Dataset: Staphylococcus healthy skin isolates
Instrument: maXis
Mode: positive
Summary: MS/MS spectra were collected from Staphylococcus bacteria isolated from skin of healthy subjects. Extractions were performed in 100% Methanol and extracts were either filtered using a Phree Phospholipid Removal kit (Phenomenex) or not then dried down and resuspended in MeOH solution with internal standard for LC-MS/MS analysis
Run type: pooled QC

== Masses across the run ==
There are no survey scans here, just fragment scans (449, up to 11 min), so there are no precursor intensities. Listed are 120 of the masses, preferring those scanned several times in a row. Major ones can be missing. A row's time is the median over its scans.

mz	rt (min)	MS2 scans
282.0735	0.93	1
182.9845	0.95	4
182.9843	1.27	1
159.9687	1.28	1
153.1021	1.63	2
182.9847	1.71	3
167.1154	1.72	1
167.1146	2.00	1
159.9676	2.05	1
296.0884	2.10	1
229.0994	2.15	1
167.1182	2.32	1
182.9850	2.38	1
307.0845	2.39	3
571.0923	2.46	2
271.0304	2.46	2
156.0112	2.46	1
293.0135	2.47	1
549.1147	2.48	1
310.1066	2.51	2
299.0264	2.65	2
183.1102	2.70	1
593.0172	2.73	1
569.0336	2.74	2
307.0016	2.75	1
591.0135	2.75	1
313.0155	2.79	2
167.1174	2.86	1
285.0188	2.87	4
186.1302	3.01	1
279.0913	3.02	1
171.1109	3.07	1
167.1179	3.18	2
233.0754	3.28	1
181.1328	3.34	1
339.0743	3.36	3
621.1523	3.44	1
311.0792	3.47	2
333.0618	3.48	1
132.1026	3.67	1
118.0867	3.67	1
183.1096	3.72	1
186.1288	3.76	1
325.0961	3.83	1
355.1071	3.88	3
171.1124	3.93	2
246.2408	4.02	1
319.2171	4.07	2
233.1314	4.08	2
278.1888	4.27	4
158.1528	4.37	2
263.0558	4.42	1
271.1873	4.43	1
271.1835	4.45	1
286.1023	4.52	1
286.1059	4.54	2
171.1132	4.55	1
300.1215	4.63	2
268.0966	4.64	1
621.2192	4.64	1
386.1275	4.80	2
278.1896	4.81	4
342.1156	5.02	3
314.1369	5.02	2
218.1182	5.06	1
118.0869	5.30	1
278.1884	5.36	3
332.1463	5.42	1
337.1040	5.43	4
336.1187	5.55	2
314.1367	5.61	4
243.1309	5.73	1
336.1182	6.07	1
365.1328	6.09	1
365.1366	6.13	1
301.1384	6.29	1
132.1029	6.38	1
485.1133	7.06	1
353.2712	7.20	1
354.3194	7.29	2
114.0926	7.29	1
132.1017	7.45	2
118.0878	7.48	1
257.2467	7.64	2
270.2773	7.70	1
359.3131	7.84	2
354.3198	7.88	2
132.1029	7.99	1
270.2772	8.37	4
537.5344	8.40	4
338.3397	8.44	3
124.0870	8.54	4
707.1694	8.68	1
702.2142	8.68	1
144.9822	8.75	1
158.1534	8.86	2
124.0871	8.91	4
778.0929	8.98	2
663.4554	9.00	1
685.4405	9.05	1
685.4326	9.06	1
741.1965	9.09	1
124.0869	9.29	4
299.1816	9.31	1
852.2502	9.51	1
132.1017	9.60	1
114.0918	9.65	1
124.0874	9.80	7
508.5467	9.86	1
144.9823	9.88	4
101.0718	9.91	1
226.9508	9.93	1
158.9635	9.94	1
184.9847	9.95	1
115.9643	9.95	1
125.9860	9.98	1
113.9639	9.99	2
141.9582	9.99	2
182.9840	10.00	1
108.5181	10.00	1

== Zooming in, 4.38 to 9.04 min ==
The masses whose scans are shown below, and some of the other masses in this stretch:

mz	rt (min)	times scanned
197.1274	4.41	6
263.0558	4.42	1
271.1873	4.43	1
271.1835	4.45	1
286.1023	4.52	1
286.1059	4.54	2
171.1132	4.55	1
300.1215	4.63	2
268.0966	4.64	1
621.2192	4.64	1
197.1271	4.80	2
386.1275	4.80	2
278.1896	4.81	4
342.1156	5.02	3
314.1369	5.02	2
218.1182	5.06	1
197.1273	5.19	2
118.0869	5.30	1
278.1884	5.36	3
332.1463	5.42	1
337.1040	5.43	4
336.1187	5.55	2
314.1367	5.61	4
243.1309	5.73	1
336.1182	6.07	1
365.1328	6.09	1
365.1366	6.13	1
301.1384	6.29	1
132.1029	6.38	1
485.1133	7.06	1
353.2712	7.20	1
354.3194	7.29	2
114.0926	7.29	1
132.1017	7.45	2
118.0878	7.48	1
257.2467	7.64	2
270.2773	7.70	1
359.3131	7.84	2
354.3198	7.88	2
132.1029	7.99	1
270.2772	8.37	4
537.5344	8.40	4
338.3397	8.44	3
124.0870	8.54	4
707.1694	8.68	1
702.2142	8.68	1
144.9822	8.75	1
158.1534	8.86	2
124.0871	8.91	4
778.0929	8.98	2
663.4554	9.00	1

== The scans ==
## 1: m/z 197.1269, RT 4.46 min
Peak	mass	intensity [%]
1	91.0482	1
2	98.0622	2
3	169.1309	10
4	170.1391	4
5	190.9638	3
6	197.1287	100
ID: Ion formula C10H17N2O2+; adduct and structure open. A better scan would help confirm this.

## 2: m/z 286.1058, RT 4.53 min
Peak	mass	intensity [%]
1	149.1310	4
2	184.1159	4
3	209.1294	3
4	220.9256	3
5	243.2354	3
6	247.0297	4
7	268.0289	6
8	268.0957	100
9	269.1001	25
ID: Ion formula probably C16H16NO4+. A better scan would help confirm this. (p = 0.84).
Peak formulas, by exact mass:
268.0957: C16H14NO3+ (loss of H2O)
Candidates for C16H15NO4 [M+H]+, with the chance of each:
0.11 Coumarin 343, O=C(O)c1cc2cc3c4c(c2oc1=O)CCCN4CCC3
0.89 not listed

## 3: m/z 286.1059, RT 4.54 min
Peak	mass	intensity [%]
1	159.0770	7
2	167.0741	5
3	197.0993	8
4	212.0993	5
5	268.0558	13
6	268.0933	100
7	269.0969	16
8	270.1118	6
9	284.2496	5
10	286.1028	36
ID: Ion formula probably C16H16NO4+. A better scan would help confirm this. (p = 0.84).
Peak formulas, by exact mass:
268.0933: C16H14NO3+ (loss of H2O)
Candidates for C16H15NO4 [M+H]+, with the chance of each:
0.11 Coumarin 343, O=C(O)c1cc2cc3c4c(c2oc1=O)CCCN4CCC3
0.89 not listed

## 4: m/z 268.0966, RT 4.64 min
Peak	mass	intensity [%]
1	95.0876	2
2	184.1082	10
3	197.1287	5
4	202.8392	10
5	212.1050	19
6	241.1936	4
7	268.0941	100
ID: Ion formula probably C16H14NO3+.

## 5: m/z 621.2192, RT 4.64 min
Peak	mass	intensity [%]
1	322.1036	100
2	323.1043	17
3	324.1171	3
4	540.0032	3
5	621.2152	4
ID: Ion formula probably C34H34N2NaO8+. (p = 0.81)

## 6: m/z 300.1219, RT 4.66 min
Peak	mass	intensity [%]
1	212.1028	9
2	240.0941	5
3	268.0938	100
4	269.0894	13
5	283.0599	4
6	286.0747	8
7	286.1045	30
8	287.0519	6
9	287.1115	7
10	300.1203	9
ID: Ion C17H18NO4+, likely [M+H]+ of C17H17NO4; structure open. (p = 0.94).
Peak formulas, by exact mass:
268.0938: C16H14NO3+ (loss of CH4O)
286.1045: C16H16NO4+ (loss of CH2)
300.1203: C17H18NO4+ (precursor)
Candidates for C17H17NO4 [M+H]+, with the chance of each:
0.20 COC(=O)c1cc2cc3c4c(c2oc1=O)CCCN4CCC3 (in silico)
0.80 not listed

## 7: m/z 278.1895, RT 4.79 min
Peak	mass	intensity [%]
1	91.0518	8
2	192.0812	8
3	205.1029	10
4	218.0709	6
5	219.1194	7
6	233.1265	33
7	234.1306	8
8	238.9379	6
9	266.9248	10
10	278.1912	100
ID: Ion formula C20H24N+; adduct and structure open.

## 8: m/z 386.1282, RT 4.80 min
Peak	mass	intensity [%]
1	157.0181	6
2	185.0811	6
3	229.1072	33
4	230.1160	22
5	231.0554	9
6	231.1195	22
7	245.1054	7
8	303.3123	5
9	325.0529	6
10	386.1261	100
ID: Ion formula probably C18H20N5O3S+. (p = 0.69).
Peak formulas, by exact mass:
157.0181: C4H5N4OS+
185.0811: C10H9N4+
229.1072: C12H13N4O+
230.1160: C14H16NO2+
231.1195: C15H19S+
386.1261: C18H20N5O3S+ (precursor)
Candidates for C18H19N5O3S [M+H]+, with the chance of each:
0.15 Nc1ccc(S(=O)(=O)Nc2nc3ccccc3nc2N2CCOCC2)cc1
0.85 not listed

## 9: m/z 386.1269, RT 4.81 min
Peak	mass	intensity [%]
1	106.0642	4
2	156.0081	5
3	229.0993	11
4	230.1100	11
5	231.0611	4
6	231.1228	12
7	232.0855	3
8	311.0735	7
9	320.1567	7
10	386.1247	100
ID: Ion formula probably C18H20N5O3S+. A better scan would help confirm this. (p = 0.74).
Peak formulas, by exact mass:
106.0642: C7H8N+
231.1228: C12H15N4O+
386.1247: C18H20N5O3S+ (precursor)

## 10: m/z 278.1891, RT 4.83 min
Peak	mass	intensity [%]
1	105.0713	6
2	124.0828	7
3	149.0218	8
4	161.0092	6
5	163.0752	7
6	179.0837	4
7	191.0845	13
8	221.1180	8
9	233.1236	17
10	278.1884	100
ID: Ion formula probably C20H24N+.

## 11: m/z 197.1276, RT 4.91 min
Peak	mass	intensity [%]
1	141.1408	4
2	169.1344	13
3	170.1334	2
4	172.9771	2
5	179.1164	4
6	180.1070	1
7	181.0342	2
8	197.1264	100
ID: Ion C10H17N2O2+, likely [M+H]+ of C10H16N2O2; structure open. (p = 0.76).
Peak formulas, by exact mass:
169.1344: C9H17N2O+ (loss of CO)
179.1164: C10H15N2O+ (loss of H2O)
197.1264: C10H17N2O2+ (precursor)

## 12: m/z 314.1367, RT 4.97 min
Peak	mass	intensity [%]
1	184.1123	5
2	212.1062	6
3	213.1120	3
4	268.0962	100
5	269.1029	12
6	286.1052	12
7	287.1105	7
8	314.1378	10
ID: [M+H]+ of C18H19NO4, probably Coumarin 314, CCOC(=O)c1cc2cc3c4c(c2oc1=O)CCCN4CCC3. (p = 0.71).
Peak formulas, by exact mass:
184.1123: C13H14N+
212.1062: C14H14NO+
268.0962: C16H14NO3+ (loss of C2H6O)
286.1052: C16H16NO4+ (loss of C2H4)
314.1378: C18H20NO4+ (precursor)
Candidates for C18H19NO4 [M+H]+, with the chance of each:
0.71 Coumarin 314, CCOC(=O)c1cc2cc3c4c(c2oc1=O)CCCN4CCC3
0.29 not listed

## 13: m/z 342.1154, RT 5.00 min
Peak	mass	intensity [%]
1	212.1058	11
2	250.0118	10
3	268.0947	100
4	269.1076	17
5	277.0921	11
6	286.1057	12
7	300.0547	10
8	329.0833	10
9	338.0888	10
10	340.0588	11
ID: Ranked ion formulas (unconfirmed): C15H20NO8+ 0.08. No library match.

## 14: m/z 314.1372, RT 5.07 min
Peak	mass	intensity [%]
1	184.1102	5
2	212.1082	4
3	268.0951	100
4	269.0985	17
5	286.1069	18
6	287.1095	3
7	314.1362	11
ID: [M+H]+ of C18H19NO4; best candidate, uncertain: Coumarin 314, CCOC(=O)c1cc2cc3c4c(c2oc1=O)CCCN4CCC3. (p = 0.56). Likely class: Coumarins and derivatives.
Peak formulas, by exact mass:
184.1102: C13H14N+
212.1082: C14H14NO+
268.0951: C16H14NO3+ (loss of C2H6O)
286.1069: C16H16NO4+ (loss of C2H4)
314.1362: C18H20NO4+ (precursor)
Candidates for C18H19NO4 [M+H]+, with the chance of each:
0.56 Coumarin 314, CCOC(=O)c1cc2cc3c4c(c2oc1=O)CCCN4CCC3
0.44 not listed

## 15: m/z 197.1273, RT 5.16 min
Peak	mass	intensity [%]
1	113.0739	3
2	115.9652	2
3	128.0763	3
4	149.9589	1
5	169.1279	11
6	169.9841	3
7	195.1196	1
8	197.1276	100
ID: Ion formula probably C10H17N2O2+. A better scan would help confirm this.

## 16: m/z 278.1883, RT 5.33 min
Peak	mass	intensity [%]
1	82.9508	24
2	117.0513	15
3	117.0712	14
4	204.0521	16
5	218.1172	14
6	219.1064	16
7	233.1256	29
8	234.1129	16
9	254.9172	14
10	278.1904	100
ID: Ion formula probably C20H24N+. A better scan would help confirm this.

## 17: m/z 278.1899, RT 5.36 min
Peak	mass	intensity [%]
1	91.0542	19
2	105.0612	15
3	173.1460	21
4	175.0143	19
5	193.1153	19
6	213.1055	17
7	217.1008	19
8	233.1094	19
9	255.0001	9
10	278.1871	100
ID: Ion formula probably C20H24N+. A better scan would help confirm this. Much of the strong signal is not assigned to this ion.

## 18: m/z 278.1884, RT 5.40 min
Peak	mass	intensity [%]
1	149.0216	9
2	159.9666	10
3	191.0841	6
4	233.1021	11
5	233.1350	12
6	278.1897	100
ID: Ion formula probably C20H24N+. A better scan would help confirm this.

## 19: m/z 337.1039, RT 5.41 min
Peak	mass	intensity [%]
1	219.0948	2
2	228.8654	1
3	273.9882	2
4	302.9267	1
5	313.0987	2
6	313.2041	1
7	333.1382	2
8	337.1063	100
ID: Ion formula C18H18NaO5+; adduct and structure open. Another ion of the same compound would help confirm this.

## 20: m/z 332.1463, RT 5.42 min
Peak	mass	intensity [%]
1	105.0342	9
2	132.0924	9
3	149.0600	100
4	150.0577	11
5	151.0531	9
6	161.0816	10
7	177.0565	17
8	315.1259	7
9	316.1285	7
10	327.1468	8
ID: Best structure, with high confidence: Diethylene glycol dibenzoate, O=C(OCCOCCOC(=O)c1ccccc1)c1ccccc1 (C18H18O5, [M+NH4]+). (p = 0.92). Likely class: Benzene and substituted derivatives.
Peak formulas, by exact mass:
105.0342: C7H5O+ benzoyl
149.0600: C9H9O2+ (piece *CCOC(=O)c1ccccc1)
151.0531: C12H7+
161.0816: C7H13O4+
315.1259: C18H19O5+ (loss of NH3)
Candidates for C18H18O5 [M+NH4]+, with the chance of each:
0.92 Diethylene glycol dibenzoate, O=C(OCCOCCOC(=O)c1ccccc1)c1ccccc1
0.08 not listed

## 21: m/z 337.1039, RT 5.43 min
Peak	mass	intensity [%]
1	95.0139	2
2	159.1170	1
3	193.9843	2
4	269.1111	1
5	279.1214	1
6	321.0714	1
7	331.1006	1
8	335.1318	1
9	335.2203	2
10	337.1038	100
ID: Comes out with scan 20, and together they fit one molecule, C18H18O5, as [M+NH4]+ there and [M+Na]+ here. That would make the ion C18H18NaO5+.

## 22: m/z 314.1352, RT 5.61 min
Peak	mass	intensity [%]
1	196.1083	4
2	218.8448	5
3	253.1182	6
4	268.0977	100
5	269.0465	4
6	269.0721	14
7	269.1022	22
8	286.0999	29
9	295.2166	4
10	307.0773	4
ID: [M+H]+ of C18H19NO4; best candidate, uncertain: Coumarin 314, CCOC(=O)c1cc2cc3c4c(c2oc1=O)CCCN4CCC3. (p = 0.66). Likely class: Coumarins and derivatives. A better scan would help confirm this.
Peak formulas, by exact mass:
268.0977: C16H14NO3+ (loss of C2H6O)
Candidates for C18H19NO4 [M+H]+, with the chance of each:
0.66 Coumarin 314, CCOC(=O)c1cc2cc3c4c(c2oc1=O)CCCN4CCC3
0.34 not listed

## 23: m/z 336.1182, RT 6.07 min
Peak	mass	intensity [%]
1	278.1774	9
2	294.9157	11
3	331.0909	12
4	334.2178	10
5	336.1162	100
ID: Ion formula C18H19NNaO4+; adduct and structure open. Another ion of the same compound would help confirm this.

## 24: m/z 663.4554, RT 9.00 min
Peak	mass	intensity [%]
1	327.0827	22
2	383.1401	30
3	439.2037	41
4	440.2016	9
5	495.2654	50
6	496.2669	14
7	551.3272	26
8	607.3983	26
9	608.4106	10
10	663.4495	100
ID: Level 3: C42H63O4P | [M+H]+ | Tris(2,4-di-tert-butylphenyl)phosphate or isomer | CC(C)(C)c1ccc(OP(=O)(Oc2ccc(C(C)(C)C)cc2C(C)(C)C)Oc2ccc(C(C)(C)C)cc2C(C)(C)C)c(C(C)(C)C)c1.
Peak formulas, by exact mass:
383.1401: C22H24O4P+
439.2037: C26H32O4P+
495.2654: C30H40O4P+
551.3272: C34H48O4P+
663.4495: C42H64O4P+ (precursor)

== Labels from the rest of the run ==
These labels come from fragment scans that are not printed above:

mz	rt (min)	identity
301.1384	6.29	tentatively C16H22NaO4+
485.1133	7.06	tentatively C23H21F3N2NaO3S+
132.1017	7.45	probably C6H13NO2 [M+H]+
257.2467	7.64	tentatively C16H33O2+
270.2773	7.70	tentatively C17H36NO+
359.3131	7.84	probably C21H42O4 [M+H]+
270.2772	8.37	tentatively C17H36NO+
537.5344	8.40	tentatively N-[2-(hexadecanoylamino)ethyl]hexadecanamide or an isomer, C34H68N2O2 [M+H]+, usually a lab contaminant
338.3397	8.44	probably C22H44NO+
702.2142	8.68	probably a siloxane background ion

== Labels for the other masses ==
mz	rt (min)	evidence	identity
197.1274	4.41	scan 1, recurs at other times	probably C10H17N2O2+ (perhaps background, or a peak's tail)
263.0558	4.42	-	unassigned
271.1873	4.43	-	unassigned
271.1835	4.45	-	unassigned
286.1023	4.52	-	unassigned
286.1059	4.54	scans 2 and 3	tentatively C16H16NO4+
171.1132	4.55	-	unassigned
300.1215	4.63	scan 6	probably C17H17NO4 [M+H]+
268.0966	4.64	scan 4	tentatively C16H14NO3+
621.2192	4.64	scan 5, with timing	probably [2M+Na]+ of the molecule that gives 300.1215 (C17H17NO4)
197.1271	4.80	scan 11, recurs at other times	probably C10H16N2O2 [M+H]+ (perhaps background, or a peak's tail)
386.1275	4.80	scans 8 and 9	tentatively C18H20N5O3S+
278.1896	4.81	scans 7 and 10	probably C20H24N+
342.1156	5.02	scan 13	unassigned
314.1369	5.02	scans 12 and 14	likely Coumarin 314, C18H19NO4 [M+H]+, usually a lab contaminant
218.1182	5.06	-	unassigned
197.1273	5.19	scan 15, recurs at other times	tentatively C10H17N2O2+ (perhaps background, or a peak's tail)
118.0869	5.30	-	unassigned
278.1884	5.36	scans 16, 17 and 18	tentatively C20H24N+
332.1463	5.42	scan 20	Diethylene glycol dibenzoate, C18H18O5 [M+NH4]+, usually a lab contaminant
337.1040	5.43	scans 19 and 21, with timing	probably [M+Na]+ of the molecule that gives 332.1463 (Diethylene glycol dibenzoate), usually a lab contaminant
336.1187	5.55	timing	probably [M+Na]+ of the molecule that gives 314.1367 (tentatively Coumarin 314), usually a lab contaminant
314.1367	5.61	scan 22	tentatively Coumarin 314, C18H19NO4 [M+H]+, usually a lab contaminant
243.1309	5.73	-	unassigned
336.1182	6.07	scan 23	probably C18H19NNaO4+
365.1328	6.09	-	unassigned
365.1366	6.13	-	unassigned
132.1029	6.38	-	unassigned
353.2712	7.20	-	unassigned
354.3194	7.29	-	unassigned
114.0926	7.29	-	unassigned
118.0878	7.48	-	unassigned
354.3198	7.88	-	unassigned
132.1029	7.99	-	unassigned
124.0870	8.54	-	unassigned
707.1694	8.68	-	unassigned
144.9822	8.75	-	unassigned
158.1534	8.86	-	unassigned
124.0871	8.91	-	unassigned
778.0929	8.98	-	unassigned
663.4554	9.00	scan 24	tentatively Tris(2,4-di-tert-butylphenyl)phosphate or an isomer, C42H63O4P [M+H]+, usually a lab contaminant

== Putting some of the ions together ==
- At 4.63 min, 2 masses probably come from one molecule, C17H17NO4: 300.1215 [M+H]+ and 621.2192 [2M+Na]+.
- At 5.42 min, 2 masses probably come from one molecule, Diethylene glycol dibenzoate (C18H18O5), usually a lab contaminant: 332.1463 [M+NH4]+ and 337.1040 [M+Na]+.
- At 5.61 min, 2 masses probably come from one molecule, tentatively Coumarin 314 (C18H19NO4), usually a lab contaminant: 314.1367 [M+H]+ and 336.1187 [M+Na]+.